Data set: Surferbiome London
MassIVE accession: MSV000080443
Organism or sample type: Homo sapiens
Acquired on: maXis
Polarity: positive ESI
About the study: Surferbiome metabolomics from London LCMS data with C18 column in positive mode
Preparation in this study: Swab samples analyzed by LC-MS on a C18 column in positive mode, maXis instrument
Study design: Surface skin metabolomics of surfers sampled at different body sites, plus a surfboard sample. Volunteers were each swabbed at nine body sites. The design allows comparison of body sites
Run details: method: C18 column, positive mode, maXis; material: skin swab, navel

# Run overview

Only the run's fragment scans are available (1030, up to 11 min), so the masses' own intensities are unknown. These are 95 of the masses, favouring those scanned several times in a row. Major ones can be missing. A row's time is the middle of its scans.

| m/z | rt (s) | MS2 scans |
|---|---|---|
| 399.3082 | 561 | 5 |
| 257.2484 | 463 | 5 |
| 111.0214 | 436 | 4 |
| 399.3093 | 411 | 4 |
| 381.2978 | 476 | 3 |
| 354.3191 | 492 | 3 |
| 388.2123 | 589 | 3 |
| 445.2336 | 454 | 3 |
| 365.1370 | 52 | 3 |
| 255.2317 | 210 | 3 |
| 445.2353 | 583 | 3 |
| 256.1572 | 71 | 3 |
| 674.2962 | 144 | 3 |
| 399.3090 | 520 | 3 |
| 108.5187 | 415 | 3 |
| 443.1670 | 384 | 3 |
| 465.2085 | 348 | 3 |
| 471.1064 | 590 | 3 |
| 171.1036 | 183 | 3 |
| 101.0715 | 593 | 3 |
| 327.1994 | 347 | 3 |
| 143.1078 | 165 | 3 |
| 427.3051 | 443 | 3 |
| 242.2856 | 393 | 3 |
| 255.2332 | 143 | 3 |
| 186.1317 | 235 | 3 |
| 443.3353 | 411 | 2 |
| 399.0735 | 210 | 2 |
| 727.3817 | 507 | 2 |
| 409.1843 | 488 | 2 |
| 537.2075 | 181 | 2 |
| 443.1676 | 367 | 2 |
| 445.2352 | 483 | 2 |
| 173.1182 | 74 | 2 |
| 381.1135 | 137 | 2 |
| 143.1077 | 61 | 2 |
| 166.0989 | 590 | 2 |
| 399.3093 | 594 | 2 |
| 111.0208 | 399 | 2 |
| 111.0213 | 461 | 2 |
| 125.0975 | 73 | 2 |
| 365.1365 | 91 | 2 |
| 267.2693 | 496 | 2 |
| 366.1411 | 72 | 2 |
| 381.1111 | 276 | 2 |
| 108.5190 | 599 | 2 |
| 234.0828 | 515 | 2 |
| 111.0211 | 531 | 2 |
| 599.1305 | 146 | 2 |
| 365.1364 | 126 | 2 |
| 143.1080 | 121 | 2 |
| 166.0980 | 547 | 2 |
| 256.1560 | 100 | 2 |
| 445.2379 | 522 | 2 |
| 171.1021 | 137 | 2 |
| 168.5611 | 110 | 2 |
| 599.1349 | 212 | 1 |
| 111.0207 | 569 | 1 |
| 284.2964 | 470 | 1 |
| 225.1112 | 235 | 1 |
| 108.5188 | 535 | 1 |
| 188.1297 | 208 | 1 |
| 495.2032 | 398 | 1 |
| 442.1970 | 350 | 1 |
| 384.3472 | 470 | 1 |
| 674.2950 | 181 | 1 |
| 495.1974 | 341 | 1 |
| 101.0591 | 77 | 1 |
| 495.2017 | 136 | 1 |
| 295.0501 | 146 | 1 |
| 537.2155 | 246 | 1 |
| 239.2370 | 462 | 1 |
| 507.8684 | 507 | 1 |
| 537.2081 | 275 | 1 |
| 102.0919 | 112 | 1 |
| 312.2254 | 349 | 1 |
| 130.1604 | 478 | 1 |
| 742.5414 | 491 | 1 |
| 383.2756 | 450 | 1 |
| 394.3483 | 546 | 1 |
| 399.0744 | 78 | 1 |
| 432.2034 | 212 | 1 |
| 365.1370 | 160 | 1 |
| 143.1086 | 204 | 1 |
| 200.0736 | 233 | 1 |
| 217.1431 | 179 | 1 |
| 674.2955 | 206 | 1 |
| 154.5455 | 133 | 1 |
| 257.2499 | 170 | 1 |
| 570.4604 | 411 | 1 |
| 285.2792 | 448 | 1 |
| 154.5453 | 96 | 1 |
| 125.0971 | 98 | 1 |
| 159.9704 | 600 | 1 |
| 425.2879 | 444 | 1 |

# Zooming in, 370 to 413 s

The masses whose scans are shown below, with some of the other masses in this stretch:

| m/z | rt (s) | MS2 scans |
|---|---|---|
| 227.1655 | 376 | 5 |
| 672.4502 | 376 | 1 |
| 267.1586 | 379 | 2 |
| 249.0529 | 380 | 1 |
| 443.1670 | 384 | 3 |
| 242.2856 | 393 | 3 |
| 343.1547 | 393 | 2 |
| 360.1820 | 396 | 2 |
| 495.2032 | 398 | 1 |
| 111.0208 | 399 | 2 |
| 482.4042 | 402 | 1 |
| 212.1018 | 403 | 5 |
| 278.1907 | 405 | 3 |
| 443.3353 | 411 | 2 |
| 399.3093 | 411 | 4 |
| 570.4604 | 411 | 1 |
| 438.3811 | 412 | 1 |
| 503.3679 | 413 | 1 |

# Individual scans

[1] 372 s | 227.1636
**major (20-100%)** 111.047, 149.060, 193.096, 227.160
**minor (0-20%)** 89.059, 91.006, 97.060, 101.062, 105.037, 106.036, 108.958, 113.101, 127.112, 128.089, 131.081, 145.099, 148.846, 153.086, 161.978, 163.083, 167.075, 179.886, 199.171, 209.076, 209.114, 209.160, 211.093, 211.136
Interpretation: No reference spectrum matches. Formula: undetermined. Low-mass fragments fit 89.059 C4H9O2+.

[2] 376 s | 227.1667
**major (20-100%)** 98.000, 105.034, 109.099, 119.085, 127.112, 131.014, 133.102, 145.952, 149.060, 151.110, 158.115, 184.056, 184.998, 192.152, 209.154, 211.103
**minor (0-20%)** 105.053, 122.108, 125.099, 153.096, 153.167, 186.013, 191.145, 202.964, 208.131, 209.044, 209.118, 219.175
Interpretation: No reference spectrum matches. Formula: undetermined. Precursor loses H2O to 209.154, 2 H2O to 191.145.

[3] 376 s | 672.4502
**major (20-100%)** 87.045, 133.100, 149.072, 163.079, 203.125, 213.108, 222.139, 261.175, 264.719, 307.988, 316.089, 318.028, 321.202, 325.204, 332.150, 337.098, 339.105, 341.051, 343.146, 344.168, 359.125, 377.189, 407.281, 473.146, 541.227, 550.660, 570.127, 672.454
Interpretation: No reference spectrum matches. Formula: undetermined. Low-mass fragments fit 133.100 C10H13+, 87.045 C4H7O2+.

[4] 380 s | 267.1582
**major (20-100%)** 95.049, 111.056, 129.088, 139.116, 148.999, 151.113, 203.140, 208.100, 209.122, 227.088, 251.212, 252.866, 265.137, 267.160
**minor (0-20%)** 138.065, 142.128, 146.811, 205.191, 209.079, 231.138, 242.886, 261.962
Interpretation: Tentative composition C15H23O4+. This scan alone may not settle the call. Much of the strong signal is not assigned to this ion.

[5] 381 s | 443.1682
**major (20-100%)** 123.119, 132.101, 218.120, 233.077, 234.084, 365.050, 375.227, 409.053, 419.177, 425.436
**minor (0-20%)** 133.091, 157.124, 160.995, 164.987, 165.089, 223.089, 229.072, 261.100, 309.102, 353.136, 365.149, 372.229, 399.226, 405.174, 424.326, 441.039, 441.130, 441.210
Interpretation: Tentative composition C22H28NaO8+. Much of the strong signal is not assigned to this ion.

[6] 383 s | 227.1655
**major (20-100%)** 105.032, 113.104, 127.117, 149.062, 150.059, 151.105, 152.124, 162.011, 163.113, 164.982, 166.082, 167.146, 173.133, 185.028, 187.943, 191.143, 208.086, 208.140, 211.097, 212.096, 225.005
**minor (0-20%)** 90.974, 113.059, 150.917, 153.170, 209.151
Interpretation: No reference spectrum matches. Formula: undetermined. Precursor loses 2 H2O to 191.143, 3 H2O to 173.133.

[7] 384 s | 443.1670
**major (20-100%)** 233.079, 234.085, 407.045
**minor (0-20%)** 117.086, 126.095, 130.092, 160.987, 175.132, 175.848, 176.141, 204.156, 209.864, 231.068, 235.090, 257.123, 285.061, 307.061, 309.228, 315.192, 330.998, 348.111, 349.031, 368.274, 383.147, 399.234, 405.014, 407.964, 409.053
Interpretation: Tentative composition C22H28NaO8+. Much of the strong signal is not assigned to this ion.

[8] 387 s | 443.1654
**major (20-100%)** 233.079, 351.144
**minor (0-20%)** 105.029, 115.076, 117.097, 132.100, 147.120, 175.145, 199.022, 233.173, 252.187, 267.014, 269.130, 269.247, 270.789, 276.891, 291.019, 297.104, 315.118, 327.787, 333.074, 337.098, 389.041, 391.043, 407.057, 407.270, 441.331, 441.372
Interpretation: Tentative composition C22H28NaO8+. This scan alone may not settle the call.

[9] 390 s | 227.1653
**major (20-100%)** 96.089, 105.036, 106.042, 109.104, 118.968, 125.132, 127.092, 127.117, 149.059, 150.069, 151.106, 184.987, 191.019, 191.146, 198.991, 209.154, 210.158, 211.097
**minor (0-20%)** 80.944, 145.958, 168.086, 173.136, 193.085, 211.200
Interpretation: Tentative composition C13H23O3+. This spectrum alone may not be enough to confirm it. Much of the strong signal is not assigned to this ion.

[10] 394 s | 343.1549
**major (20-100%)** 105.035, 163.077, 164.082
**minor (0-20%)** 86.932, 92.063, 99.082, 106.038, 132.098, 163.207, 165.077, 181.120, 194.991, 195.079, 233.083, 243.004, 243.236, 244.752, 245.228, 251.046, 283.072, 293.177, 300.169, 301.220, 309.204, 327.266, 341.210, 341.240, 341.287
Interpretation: The ion is C20H23O5+. Much of the strong signal is not assigned to this ion.

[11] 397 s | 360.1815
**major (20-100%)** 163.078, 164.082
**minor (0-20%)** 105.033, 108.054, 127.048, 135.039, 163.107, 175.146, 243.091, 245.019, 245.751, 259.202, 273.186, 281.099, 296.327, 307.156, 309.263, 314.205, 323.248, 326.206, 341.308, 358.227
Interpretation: The ion is C20H26NO5+. This scan alone may not settle the call. Much of the strong signal is not assigned to this ion.

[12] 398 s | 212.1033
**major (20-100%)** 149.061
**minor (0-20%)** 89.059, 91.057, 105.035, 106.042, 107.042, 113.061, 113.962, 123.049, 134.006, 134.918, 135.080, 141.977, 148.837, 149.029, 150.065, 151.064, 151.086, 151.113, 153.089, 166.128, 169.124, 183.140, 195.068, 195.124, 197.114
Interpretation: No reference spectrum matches. Formula: undetermined. Low-mass fragments fit 151.086 C8H11N2O+, 135.080 C9H11O+, 89.059 C4H9O2+.

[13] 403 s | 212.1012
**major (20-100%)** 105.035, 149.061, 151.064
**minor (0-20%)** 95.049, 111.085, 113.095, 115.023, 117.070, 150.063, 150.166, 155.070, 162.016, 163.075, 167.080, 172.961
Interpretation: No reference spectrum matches. Formula: undetermined. Low-mass fragments fit 155.070 C8H11O3+, 95.049 C6H7O+.

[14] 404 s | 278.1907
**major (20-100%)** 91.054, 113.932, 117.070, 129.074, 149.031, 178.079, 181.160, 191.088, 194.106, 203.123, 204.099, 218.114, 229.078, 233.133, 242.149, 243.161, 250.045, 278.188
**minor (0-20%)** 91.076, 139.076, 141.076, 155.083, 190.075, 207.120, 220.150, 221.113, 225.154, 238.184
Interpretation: Tentative composition C20H24N+. Much of the strong signal is not assigned to this ion.

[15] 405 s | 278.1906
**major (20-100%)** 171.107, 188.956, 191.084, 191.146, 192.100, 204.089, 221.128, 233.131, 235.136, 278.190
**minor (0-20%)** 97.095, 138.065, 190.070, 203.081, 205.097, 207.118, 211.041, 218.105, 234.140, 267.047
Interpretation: The ion is C20H24N+. Much of the strong signal is not assigned to this ion.

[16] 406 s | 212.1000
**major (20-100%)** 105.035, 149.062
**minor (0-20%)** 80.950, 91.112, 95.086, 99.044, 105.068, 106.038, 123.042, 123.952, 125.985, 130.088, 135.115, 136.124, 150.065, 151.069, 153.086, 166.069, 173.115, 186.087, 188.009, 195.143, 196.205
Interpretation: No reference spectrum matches. Formula: undetermined. Low-mass fragments fit 99.044 C5H7O2+.

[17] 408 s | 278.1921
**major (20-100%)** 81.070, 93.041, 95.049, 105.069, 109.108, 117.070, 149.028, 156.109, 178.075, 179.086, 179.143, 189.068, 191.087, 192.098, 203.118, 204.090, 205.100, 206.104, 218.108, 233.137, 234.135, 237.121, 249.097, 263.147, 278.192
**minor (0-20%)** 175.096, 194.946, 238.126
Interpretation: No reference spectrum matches. Formula: undetermined. Low-mass fragments fit 117.070 C9H9+, 105.069 C8H9+, 81.070 C6H9+.

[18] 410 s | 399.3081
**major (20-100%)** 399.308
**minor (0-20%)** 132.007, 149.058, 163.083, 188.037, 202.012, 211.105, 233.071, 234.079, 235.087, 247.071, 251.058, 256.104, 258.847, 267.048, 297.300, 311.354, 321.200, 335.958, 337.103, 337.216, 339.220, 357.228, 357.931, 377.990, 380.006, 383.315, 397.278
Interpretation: The ion is C21H44NaO5+. This ion alone may not settle the call. Much of the strong signal is not assigned to this ion.

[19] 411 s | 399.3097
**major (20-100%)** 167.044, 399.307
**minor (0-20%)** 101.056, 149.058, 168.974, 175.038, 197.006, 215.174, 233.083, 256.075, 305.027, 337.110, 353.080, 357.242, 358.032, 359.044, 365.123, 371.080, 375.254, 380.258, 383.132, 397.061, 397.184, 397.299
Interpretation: The ion is C21H44NaO5+. This ion alone may not settle the call.

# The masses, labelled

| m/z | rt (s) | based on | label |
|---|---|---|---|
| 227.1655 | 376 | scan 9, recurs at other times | tentatively C13H23O3+ (the spectrum may be mixed) (perhaps background, or a peak's tail) |
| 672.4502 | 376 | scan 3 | unknown |
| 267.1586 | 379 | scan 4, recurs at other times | tentatively C15H23O4+ (the spectrum may be mixed) (perhaps background, or a peak's tail) |
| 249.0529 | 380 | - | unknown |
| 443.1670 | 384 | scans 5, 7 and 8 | tentatively C22H28NaO8+ (the spectrum may be mixed) |
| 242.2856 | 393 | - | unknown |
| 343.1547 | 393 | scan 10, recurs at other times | probably C20H23O5+ (the spectrum may be mixed) (perhaps background, or a peak's tail) |
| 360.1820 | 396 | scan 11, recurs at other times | probably C20H26NO5+ (the spectrum may be mixed) (perhaps background, or a peak's tail) |
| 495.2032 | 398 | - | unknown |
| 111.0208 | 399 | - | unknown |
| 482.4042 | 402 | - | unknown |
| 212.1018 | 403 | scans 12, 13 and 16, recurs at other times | unknown (perhaps background, or a peak's tail) |
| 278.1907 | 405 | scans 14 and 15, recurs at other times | tentatively C20H24N+ (the spectrum may be mixed) (perhaps background, or a peak's tail) |
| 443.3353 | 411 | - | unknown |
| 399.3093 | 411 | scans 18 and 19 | probably C21H44NaO5+ (the spectrum may be mixed) |
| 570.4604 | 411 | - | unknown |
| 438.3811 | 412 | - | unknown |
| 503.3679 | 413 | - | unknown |